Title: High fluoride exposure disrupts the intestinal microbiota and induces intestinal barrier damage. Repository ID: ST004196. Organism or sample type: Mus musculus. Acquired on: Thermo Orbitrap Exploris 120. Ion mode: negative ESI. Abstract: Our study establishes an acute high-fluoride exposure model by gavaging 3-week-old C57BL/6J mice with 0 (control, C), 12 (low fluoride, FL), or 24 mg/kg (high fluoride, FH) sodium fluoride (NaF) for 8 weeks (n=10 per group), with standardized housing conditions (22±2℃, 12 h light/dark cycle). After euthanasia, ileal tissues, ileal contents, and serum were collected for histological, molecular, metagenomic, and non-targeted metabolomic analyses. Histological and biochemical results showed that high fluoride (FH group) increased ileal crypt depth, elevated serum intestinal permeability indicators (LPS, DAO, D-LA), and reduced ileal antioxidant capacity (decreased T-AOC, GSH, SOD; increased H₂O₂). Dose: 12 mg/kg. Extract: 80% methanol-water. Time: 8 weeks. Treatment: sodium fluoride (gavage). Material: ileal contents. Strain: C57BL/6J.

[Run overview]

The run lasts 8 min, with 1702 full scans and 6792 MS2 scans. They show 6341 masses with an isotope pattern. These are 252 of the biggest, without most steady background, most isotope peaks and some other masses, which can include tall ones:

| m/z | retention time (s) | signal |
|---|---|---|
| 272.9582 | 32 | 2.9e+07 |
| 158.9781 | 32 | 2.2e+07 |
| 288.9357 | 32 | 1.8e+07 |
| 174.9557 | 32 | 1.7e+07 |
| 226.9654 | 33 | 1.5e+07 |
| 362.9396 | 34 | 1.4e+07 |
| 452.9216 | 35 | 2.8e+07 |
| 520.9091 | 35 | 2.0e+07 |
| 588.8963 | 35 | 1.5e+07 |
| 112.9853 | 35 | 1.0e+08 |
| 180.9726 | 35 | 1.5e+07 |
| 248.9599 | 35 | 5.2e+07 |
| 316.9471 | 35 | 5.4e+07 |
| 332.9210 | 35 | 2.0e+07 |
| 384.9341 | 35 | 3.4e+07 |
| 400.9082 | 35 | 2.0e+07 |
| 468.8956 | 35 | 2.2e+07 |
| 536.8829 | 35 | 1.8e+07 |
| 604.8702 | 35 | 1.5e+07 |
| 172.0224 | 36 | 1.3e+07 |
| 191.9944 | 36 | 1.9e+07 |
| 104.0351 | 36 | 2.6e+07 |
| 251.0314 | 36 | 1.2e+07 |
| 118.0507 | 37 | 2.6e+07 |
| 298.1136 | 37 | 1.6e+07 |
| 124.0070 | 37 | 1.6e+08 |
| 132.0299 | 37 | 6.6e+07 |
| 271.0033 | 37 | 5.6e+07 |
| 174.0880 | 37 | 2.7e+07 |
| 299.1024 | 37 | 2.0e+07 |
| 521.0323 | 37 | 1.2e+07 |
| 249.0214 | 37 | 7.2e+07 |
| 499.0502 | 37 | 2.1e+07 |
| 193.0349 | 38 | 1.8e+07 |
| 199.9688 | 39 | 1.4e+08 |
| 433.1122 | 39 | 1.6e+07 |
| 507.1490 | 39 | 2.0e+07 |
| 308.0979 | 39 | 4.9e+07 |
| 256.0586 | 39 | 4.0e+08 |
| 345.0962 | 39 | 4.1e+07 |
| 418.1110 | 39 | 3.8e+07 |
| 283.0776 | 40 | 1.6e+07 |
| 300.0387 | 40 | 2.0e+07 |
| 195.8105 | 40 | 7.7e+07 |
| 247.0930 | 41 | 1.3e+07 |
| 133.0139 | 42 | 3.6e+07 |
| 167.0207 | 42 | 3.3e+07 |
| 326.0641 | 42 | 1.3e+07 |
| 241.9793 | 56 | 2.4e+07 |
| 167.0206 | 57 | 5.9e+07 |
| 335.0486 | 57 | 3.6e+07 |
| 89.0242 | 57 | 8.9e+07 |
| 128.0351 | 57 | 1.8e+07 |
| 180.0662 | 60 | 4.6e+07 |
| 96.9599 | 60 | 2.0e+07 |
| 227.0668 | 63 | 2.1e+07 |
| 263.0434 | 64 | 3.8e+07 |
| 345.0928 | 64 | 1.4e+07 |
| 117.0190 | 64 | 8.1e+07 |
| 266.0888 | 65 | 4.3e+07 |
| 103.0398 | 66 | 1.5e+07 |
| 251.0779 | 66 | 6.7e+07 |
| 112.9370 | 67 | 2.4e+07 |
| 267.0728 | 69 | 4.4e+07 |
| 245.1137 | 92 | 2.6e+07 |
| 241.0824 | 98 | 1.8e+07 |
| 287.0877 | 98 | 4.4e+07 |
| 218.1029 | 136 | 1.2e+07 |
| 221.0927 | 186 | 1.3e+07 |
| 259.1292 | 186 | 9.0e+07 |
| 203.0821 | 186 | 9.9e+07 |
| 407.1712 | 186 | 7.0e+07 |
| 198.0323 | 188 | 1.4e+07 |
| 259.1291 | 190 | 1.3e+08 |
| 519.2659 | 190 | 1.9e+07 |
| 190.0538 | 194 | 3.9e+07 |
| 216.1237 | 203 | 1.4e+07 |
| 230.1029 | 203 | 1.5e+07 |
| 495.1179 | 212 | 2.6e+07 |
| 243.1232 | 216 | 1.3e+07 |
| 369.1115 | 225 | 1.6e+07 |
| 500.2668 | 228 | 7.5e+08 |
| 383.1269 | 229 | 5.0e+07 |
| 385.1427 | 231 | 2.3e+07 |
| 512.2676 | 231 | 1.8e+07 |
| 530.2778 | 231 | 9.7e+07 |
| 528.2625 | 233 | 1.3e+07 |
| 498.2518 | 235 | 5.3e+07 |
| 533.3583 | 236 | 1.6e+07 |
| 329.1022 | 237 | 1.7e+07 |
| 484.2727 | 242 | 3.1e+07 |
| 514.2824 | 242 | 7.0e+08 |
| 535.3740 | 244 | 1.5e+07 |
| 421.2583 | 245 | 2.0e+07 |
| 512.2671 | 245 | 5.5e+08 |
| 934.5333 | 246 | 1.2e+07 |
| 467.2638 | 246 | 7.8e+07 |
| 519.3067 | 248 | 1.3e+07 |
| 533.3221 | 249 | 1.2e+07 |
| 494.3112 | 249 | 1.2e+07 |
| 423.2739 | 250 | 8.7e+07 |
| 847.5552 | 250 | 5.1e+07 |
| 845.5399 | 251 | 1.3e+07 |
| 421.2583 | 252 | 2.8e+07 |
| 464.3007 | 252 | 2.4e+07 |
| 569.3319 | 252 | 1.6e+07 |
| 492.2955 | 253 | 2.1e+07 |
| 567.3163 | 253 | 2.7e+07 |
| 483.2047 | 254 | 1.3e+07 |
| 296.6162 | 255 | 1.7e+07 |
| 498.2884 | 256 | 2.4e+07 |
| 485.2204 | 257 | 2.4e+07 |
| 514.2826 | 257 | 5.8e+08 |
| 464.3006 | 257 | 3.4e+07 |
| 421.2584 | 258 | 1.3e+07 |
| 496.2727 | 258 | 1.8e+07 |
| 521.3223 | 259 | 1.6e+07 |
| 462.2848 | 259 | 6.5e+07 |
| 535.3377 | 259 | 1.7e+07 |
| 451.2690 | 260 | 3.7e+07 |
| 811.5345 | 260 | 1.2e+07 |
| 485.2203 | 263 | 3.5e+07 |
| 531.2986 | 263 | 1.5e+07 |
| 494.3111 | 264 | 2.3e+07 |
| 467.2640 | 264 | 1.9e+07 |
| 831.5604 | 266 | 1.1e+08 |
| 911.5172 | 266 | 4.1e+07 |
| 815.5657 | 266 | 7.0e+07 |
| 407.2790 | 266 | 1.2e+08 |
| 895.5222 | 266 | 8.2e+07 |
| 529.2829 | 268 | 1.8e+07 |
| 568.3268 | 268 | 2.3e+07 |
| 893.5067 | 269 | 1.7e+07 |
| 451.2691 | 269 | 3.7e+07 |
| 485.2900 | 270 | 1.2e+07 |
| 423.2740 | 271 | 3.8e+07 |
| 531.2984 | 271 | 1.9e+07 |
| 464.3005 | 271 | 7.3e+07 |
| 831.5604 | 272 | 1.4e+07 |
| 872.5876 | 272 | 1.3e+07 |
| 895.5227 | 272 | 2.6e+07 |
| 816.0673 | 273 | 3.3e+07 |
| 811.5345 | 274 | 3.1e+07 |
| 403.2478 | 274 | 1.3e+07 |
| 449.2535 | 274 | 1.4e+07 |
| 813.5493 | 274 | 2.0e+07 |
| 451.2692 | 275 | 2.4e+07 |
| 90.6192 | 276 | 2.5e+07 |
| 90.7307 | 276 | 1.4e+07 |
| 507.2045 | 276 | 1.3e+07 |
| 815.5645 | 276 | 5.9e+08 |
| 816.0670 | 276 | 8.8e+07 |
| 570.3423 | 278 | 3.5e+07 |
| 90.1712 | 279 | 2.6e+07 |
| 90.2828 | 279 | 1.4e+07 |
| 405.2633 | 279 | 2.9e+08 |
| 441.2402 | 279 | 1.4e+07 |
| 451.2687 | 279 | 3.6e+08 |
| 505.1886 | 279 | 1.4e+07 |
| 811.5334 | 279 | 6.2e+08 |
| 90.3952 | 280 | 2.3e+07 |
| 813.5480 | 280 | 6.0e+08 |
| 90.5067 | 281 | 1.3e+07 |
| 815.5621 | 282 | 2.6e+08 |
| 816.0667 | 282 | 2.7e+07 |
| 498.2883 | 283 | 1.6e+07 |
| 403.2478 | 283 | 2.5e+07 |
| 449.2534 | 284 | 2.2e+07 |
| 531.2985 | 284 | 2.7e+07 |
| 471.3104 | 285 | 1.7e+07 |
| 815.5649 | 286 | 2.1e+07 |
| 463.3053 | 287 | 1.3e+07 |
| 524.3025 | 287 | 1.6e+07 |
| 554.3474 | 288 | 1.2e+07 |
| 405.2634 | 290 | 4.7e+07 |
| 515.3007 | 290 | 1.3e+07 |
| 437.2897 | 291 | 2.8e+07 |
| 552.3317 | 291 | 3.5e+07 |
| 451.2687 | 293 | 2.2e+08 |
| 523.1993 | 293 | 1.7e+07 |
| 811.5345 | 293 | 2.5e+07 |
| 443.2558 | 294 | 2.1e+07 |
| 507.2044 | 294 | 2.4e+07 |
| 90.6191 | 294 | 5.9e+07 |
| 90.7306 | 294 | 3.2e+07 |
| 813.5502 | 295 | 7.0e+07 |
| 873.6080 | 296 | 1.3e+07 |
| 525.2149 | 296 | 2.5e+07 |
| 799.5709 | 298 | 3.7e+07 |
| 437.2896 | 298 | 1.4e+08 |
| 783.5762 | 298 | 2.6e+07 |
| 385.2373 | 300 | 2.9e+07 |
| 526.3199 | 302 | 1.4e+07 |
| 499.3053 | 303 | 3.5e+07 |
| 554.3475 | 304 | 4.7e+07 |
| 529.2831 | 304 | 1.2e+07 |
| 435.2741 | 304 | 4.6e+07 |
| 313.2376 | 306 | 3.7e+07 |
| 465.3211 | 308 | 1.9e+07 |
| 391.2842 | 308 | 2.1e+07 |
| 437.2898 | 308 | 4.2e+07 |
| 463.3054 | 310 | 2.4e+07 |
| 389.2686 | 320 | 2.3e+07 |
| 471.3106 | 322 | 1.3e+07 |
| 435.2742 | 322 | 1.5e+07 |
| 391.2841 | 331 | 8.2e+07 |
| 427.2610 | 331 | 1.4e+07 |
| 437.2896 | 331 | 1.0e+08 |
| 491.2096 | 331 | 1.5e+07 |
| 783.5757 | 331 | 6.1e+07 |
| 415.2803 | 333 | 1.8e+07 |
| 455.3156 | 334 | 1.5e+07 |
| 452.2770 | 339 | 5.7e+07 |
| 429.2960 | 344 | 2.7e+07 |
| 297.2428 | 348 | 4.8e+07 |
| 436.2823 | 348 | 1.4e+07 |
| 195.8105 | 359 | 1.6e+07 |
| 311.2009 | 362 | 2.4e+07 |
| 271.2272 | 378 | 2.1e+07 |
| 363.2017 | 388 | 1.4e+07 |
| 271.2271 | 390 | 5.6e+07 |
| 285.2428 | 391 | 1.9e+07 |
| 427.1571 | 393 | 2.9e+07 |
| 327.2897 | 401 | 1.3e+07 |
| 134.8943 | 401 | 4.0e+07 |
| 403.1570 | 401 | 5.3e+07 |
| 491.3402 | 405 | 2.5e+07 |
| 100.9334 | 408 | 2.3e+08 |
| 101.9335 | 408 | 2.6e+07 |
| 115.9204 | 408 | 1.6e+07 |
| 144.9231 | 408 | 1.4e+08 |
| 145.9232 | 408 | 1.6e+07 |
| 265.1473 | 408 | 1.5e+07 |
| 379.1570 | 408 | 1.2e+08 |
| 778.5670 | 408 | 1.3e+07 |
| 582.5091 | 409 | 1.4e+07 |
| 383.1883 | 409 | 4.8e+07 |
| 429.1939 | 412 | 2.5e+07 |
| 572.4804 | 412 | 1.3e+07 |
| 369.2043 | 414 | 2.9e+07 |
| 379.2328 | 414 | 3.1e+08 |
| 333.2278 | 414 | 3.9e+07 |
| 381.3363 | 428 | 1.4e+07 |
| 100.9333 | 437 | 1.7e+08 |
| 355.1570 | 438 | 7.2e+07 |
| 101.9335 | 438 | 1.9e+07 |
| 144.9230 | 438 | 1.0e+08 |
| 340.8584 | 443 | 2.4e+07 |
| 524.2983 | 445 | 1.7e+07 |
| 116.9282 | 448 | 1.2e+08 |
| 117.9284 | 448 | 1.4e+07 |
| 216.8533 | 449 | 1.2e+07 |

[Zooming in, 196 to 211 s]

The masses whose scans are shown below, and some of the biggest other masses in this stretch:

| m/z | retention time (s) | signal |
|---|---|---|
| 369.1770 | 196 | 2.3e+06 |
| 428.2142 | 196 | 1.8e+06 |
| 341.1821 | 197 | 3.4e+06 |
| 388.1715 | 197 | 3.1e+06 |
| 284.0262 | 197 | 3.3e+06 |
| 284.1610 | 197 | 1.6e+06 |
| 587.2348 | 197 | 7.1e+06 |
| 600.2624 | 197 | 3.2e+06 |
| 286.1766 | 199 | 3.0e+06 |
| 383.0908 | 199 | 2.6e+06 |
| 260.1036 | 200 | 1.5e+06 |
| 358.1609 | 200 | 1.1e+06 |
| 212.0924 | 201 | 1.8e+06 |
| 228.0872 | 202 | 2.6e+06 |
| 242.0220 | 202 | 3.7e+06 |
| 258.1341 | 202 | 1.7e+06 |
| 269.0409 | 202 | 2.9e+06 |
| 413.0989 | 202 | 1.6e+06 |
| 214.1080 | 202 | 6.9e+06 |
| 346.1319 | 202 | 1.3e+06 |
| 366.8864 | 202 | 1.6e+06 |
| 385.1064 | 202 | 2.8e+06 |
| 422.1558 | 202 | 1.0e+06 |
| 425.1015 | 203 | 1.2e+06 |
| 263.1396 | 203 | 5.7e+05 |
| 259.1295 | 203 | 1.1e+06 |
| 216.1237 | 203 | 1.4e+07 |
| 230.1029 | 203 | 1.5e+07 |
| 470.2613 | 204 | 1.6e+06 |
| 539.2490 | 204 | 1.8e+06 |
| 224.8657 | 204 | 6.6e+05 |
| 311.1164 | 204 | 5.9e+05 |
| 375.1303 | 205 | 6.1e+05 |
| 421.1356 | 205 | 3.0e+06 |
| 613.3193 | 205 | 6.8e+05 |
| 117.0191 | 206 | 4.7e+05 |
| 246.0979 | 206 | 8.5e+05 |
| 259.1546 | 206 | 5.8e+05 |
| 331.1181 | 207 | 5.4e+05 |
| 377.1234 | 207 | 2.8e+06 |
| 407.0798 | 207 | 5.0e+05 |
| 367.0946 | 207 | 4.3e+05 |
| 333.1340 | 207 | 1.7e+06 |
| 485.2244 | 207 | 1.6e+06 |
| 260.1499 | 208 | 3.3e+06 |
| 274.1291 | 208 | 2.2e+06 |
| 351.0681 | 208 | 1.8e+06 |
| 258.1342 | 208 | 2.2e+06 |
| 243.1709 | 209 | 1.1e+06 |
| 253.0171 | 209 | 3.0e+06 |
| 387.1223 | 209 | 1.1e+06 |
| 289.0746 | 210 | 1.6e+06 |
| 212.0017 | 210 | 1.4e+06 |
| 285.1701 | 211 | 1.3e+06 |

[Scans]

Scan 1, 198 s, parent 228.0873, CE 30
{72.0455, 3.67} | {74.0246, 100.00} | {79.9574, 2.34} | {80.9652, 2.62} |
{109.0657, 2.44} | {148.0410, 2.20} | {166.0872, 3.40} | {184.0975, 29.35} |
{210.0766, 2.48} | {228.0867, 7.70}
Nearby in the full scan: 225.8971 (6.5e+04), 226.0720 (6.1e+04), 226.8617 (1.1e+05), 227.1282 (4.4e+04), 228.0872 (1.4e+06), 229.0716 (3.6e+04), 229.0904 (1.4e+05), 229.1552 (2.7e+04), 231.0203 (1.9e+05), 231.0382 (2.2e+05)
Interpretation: Likely formula C10H15NO5 ([M-H]-, ion C10H14NO5-). Estimated probability 1.00. Class: Carboxylic acids and derivatives.

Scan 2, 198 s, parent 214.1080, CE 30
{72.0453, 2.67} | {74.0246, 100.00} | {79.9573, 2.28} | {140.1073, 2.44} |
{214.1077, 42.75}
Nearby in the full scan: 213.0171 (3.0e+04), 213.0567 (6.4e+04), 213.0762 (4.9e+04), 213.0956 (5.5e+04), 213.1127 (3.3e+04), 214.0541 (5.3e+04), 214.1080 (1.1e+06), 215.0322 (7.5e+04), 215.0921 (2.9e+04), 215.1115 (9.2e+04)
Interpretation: Likely formula C10H17NO4 ([M-H]-, ion C10H16NO4-). Estimated probability 0.99. Class: Carboxylic acids and derivatives.

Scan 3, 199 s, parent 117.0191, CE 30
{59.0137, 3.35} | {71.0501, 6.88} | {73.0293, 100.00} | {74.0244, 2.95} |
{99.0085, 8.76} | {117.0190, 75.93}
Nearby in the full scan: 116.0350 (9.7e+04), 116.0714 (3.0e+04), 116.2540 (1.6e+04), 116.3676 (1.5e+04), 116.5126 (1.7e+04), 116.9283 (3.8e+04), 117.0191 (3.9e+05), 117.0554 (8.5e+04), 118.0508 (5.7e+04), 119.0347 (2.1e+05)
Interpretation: Composition C4H5O4-; not identified further. Estimated probability 1.00.

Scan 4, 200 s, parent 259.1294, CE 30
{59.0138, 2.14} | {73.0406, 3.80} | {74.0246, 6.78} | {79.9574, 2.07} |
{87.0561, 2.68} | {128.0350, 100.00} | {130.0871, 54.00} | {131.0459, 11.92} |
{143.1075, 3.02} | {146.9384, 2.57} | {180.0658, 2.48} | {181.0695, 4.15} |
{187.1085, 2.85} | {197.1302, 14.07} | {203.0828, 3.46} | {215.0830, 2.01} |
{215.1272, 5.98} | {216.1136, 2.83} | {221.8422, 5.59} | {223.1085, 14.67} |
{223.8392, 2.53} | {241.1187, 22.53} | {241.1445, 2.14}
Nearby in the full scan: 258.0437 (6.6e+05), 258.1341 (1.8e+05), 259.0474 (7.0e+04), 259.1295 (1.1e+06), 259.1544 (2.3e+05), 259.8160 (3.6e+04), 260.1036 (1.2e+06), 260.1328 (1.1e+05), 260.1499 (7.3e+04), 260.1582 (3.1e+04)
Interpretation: Fragments: 241.1187 C11H17N2O4-, 223.1085 C11H15N2O3-, 131.0459 C4H7N2O3-, 130.0871 C6H12NO2-, 128.0350 C5H6NO3-, 74.0246 C2H4NO2-. Composition C11H19N2O5-; not identified further. Estimated probability 1.00. Class: Carboxylic acids and derivatives.

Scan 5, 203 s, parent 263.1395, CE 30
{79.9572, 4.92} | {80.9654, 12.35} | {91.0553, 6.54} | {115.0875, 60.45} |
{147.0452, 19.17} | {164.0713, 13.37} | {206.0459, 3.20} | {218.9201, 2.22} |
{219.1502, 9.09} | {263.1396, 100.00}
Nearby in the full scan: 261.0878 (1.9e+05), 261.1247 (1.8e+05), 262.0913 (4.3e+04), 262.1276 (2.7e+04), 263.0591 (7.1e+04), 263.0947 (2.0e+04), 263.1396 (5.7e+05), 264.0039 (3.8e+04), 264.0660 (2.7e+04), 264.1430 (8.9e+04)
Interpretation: Neutral formula C14H20N2O3 ([M-H]-); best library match Valylphenylalanine, SMILES CC(C)C(N)C(=O)NC(Cc1ccccc1)C(=O)O. Compound class: Organic acids and derivatives / Carboxylic acids and derivatives.

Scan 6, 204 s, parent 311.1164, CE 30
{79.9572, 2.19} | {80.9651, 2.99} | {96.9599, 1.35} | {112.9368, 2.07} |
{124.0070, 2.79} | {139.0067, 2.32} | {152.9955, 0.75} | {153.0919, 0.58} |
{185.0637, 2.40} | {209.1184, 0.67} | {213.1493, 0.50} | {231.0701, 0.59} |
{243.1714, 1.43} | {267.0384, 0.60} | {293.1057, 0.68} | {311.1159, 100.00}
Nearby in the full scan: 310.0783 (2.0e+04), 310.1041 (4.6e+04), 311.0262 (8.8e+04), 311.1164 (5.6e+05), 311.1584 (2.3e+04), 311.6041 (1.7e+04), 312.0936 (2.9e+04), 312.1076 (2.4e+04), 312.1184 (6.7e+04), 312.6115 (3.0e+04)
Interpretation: Losses from the precursor: H2O to 293.1057.

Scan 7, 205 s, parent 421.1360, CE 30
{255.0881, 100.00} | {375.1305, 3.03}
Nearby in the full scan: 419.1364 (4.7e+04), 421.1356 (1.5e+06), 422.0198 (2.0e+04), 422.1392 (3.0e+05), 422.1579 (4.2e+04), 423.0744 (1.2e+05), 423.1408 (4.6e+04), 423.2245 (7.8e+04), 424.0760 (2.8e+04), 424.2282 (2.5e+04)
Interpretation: Composition C18H21N4O8-; not identified further. Estimated probability 1.00. Class: Pteridines and derivatives.

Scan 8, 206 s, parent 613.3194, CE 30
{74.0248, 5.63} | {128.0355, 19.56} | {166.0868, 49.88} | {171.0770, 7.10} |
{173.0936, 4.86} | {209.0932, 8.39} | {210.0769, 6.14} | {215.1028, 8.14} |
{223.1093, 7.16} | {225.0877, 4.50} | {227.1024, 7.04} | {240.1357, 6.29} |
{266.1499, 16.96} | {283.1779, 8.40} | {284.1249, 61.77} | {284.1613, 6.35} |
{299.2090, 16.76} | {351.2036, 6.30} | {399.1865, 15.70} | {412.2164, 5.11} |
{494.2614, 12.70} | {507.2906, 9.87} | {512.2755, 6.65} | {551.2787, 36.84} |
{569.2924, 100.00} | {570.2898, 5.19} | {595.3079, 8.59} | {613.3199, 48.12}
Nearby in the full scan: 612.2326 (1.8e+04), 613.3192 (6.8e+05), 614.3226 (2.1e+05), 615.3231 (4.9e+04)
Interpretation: Unknown.

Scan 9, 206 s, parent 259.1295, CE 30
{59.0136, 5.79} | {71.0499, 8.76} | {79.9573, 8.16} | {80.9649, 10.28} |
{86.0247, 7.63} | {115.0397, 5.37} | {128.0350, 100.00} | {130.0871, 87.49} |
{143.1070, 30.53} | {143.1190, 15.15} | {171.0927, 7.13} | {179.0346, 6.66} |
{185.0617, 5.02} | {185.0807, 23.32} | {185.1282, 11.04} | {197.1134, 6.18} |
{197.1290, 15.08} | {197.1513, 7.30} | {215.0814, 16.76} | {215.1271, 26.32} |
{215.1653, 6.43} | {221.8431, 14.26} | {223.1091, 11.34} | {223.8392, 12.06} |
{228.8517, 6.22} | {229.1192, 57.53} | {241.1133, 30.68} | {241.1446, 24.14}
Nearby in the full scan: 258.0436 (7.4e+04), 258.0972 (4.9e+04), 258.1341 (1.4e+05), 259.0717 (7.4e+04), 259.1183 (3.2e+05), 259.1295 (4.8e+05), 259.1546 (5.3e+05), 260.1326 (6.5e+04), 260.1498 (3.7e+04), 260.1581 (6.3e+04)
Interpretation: Losses from the precursor: CH2O to 229.1192, C5H7NO3 to 130.0871. [M-H]- of C11H20N2O5; a weak lead is gamma-Glutamylleucine, CC(C)CC(NC(=O)CCC(N)C(=O)O)C(=O)O or something close to it. Estimated probability 0.58. Class: Carboxylic acids and derivatives. The spectrum may be mixed.

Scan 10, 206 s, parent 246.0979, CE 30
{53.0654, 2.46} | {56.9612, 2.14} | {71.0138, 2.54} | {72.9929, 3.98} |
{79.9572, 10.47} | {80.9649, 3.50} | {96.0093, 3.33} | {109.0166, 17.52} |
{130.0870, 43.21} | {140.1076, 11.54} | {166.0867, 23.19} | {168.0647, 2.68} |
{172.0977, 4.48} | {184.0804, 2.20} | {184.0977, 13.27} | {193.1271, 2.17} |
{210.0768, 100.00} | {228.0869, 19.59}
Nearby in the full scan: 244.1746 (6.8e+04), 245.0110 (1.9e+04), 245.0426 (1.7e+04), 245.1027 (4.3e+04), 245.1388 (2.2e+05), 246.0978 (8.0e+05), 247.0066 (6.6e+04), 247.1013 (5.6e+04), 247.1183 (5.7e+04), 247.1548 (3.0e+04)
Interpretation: Peaks explained: 228.0869 C10H14NO5-, 210.0768 C10H12NO4-, 166.0867 C9H12NO2-, 130.0870 C6H12NO2-. Likely formula C10H17NO6 ([M-H]-, ion C10H16NO6-). Estimated probability 0.98. Class: Carboxylic acids and derivatives.
Structure candidates for C10H17NO6 [M-H]-, most likely first:
23% CCC(C)C(NC(=O)CC(O)C(=O)O)C(=O)O
5% CCC(C)C(NC(=O)C(O)CC(=O)O)C(=O)O (in silico)
72% none of these

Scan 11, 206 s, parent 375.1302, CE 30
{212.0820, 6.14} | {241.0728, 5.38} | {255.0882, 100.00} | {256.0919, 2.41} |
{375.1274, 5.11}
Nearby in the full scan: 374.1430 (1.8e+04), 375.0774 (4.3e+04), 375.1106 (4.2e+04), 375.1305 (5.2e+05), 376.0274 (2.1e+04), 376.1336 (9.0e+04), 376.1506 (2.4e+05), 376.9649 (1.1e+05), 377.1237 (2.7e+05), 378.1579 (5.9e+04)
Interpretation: Assigned product ions: 255.0882 C13H11N4O2-, 212.0820 C12H10N3O-. Likely Riboflavin, Cc1cc2nc3c(=O)[nH]c(=O)nc-3n(CC(O)C(O)C(O)CO)c2cc1C (C17H20N4O6, [M-H]-). Estimated probability 0.79. Class: Pteridines and derivatives.
Structure candidates for C17H20N4O6 [M-H]-, most likely first:
79% Riboflavin, Cc1cc2nc3c(=O)[nH]c(=O)nc-3n(CC(O)C(O)C(O)CO)c2cc1C
7% Cc1cc(CC(O)C(O)C(O)CO)c2nc3[nH]c(=O)[nH]c(=O)c3nc2c1C
4% Cc1cc2nc(-c3nnco3)c(=O)n(CC(O)C(O)C(O)CO)c2cc1C
10% none of these

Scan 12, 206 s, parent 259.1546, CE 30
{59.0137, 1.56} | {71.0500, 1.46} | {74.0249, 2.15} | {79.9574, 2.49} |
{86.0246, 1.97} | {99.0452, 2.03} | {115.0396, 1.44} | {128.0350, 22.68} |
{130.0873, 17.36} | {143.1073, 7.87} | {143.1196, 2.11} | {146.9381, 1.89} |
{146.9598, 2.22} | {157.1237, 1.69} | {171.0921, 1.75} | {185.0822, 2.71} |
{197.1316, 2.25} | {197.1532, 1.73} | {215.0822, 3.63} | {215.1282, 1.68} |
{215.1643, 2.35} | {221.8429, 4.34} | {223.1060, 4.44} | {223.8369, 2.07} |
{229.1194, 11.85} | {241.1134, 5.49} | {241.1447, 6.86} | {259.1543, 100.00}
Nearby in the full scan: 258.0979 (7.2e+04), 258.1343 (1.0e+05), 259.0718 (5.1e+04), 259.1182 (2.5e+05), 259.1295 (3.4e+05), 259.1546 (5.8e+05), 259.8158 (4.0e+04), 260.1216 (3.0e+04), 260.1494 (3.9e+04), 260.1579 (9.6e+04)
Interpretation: Losses from the precursor: H2O to 241.1447. Ion formula probably C13H23O5-. The spectrum may be mixed.

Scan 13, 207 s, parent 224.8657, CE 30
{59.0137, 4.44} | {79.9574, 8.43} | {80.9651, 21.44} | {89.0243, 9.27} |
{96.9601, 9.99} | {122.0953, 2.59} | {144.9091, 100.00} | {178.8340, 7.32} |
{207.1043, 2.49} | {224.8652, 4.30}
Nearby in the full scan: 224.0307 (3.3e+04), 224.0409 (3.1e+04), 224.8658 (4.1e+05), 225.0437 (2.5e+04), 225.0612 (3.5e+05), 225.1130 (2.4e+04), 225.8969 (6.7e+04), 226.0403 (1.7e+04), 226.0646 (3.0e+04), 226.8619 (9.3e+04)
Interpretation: Reads as inorganic or metal-containing ion. Estimated probability 0.80.

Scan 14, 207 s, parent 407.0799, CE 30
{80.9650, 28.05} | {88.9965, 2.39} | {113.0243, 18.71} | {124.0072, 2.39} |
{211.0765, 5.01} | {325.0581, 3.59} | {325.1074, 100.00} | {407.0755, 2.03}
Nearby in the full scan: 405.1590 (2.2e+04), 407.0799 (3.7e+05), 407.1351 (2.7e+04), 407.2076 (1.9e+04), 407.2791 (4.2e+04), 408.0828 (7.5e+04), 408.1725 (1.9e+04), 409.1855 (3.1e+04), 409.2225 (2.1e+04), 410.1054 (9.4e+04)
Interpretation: Ranked ion formulas (unconfirmed): C19H19O8S- 0.52. Top candidate: [M-H]- of C19H20O8S.

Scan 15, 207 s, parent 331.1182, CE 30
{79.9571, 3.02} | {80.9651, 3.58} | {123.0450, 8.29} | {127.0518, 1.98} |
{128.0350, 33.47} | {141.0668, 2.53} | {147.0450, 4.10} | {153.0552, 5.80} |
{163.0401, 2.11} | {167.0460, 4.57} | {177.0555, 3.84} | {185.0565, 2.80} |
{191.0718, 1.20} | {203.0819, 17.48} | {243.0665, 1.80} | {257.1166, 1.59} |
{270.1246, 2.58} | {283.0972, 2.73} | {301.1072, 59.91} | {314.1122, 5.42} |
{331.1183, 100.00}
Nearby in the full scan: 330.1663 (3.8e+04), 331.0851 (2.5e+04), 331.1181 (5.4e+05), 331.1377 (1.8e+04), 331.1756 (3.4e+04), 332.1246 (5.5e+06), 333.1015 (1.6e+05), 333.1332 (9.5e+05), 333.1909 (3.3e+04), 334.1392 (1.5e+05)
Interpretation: Losses from the precursor: CH2O to 301.1072.

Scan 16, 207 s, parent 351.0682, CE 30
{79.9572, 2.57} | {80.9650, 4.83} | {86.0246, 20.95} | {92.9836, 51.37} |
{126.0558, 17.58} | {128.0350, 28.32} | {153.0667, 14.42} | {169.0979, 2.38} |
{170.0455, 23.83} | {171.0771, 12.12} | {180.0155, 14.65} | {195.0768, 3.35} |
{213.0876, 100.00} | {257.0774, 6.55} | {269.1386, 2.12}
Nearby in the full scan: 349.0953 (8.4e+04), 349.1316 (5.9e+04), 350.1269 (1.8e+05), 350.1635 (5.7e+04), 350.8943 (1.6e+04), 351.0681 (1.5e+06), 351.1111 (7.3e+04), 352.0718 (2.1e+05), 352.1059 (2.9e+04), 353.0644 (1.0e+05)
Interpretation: Likely formula C12H20N2O6S2 ([M-H]-, ion C12H19N2O6S2-). Estimated probability 0.99. Class: Carboxylic acids and derivatives.

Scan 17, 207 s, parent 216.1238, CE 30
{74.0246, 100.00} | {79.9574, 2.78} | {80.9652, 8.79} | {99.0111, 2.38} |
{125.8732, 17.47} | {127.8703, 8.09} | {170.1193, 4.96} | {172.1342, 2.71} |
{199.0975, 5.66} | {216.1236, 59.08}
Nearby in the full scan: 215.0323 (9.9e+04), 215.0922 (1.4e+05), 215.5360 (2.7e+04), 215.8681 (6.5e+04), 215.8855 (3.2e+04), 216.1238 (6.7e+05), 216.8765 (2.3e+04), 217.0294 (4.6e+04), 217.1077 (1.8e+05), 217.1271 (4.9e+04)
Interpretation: Likely formula C10H19NO4 ([M-H]-, ion C10H18NO4-). Estimated probability 0.86. Class: Carboxylic acids and derivatives. This scan alone may not settle the call.
Structure candidates for C10H19NO4 [M-H]-, most likely first:
11% 2-(8-hydroxyoctanoylamino)acetic acid, O=C(O)CNC(=O)CCCCCCCO (in silico)
89% none of these

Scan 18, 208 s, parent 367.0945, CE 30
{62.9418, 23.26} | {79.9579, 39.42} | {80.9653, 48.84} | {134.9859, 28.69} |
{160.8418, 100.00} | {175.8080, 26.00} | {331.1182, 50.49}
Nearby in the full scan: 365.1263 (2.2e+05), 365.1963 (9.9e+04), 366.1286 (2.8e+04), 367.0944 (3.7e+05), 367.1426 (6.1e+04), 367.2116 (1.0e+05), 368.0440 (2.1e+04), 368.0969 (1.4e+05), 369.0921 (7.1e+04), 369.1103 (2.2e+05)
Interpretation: Losses from the precursor: HCl to 331.1182. Composition C18H20ClO6-; not identified further. Another ion of the same compound would help confirm this.

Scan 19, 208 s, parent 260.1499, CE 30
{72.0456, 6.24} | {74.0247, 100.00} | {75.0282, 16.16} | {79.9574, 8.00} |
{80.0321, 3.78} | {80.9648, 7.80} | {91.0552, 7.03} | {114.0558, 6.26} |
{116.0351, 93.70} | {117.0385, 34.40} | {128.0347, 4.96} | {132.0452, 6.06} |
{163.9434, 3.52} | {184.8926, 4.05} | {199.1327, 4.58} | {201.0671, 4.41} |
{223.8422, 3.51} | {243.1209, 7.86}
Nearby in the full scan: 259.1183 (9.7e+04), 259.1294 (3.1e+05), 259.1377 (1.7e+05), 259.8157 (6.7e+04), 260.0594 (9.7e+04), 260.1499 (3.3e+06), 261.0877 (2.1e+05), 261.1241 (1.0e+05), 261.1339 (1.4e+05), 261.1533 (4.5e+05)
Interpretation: Assigned product ions: 116.0351 C4H6NO3-, 91.0552 C7H7-, 74.0247 C2H4NO2-. Likely formula C12H23NO5 ([M-H]-, ion C12H22NO5-). Estimated probability 0.97.

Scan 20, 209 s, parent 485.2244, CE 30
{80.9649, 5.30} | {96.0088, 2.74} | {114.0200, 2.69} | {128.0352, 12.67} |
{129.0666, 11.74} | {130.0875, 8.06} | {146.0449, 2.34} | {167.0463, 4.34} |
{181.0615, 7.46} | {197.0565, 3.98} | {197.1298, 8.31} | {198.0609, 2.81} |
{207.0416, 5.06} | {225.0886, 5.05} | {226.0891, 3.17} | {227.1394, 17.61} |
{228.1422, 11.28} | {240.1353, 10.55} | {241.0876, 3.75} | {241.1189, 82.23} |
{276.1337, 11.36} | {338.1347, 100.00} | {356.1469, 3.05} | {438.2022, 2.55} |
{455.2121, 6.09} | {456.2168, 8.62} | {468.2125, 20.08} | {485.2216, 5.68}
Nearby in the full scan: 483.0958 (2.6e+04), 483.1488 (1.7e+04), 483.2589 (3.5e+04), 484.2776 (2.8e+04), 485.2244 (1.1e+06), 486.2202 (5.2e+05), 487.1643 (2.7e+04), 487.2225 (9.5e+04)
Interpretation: Likely formula C21H34N4O9 ([M-H]-, ion C21H33N4O9-). This scan alone may not settle the call. Estimated probability 0.93.

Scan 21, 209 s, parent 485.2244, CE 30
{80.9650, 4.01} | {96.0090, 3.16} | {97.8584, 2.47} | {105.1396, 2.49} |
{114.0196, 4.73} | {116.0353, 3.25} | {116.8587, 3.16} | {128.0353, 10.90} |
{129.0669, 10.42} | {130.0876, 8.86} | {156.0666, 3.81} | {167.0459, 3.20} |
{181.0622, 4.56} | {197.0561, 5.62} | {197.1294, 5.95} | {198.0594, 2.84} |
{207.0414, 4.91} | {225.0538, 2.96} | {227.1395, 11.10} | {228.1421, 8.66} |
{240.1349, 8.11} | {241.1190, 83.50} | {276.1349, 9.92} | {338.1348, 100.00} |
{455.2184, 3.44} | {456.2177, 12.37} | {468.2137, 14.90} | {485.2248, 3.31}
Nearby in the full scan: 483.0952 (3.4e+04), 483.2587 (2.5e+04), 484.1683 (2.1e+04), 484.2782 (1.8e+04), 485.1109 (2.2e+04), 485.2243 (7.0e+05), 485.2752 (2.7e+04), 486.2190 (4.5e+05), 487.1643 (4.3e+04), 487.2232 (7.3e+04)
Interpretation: Likely formula C21H34N4O9 ([M-H]-, ion C21H33N4O9-). This scan alone may not settle the call. Estimated probability 0.93.

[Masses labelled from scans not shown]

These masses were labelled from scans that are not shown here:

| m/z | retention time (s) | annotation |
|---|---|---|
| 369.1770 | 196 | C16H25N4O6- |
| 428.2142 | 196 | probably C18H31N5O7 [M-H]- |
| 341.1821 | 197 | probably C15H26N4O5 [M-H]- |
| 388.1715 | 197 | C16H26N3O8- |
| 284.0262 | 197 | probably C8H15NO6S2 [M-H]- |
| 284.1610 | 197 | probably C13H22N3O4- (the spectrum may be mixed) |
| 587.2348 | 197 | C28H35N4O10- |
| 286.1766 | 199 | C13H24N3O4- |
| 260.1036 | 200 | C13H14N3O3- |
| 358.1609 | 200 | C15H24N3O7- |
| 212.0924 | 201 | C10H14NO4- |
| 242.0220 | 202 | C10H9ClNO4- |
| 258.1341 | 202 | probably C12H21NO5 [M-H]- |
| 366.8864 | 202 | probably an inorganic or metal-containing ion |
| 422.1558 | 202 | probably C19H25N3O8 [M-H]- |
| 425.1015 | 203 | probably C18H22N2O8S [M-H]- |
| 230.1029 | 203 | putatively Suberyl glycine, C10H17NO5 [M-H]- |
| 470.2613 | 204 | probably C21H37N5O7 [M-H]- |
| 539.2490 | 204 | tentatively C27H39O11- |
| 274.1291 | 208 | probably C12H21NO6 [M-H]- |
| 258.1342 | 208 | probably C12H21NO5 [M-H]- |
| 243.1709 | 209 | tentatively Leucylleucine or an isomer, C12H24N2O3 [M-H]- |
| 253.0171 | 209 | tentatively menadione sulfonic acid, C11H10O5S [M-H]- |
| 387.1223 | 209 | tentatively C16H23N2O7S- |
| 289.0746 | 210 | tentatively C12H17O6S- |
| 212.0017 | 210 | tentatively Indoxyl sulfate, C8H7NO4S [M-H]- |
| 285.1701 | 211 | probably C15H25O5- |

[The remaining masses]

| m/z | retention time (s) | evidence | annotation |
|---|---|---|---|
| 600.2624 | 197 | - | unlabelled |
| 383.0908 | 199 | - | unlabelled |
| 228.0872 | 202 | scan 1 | probably C10H15NO5 [M-H]- |
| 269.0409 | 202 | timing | probably [M+NO3]- of the molecule that gives 242.0220 (C10H9NO4) |
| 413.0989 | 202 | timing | probably [2M-H]- of the molecule that gives 242.0220 (C10H9NO4) |
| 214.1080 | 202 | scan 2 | probably C10H17NO4 [M-H]- |
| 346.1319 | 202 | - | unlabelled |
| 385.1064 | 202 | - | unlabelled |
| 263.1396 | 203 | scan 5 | putatively Valylphenylalanine, C14H20N2O3 [M-H]- |
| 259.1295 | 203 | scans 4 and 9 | tentatively gamma-Glutamylleucine or an isomer, C11H20N2O5 [M-H]- (the spectrum may be mixed) |
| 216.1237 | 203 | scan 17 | probably C10H19NO4 [M-H]- |
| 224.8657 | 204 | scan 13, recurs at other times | probably an inorganic or metal-containing ion (perhaps background, or a peak's tail) |
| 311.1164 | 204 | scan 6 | unlabelled |
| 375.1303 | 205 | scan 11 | likely Riboflavin, C17H20N4O6 [M-H]- |
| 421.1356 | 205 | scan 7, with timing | probably [M+HCOO]- of the molecule that gives 375.1303 (likely Riboflavin) |
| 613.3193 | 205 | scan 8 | unlabelled |
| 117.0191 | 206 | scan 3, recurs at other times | C4H5O4- (perhaps background, or a peak's tail) |
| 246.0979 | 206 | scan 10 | probably C10H17NO6 [M-H]- |
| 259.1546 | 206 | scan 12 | tentatively C13H23O5- (the spectrum may be mixed) |
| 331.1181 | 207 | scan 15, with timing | probably [M-H]- of the molecule that gives 367.0946 (C18H20O6) |
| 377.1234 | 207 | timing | probably [M+HCOO]- of the molecule that gives 367.0946 (C18H20O6) |
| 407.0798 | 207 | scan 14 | unlabelled |
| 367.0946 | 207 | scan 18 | probably C18H20ClO6-, which with 331.1181 and 377.1234 fits [M+Cl]- of C18H20O6 |
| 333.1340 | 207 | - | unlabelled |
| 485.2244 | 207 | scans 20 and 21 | probably C21H34N4O9 [M-H]- |
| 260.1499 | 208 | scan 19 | probably C12H23NO5 [M-H]- |
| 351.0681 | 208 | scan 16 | probably C12H20N2O6S2 [M-H]- |

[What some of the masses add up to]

- At 202 s, 3 masses probably come from one molecule, C10H9NO4: 242.0220 [M+Cl]-, 269.0409 [M+NO3]- and 413.0989 [2M-H]-.
- At 205 s, 2 masses probably come from one molecule, likely Riboflavin (C17H20N4O6): 375.1303 [M-H]- and 421.1356 [M+HCOO]-.
- At 207 s, 3 masses probably come from one molecule, C18H20O6: 367.0946 [M+Cl]-, 331.1181 [M-H]- and 377.1234 [M+HCOO]-.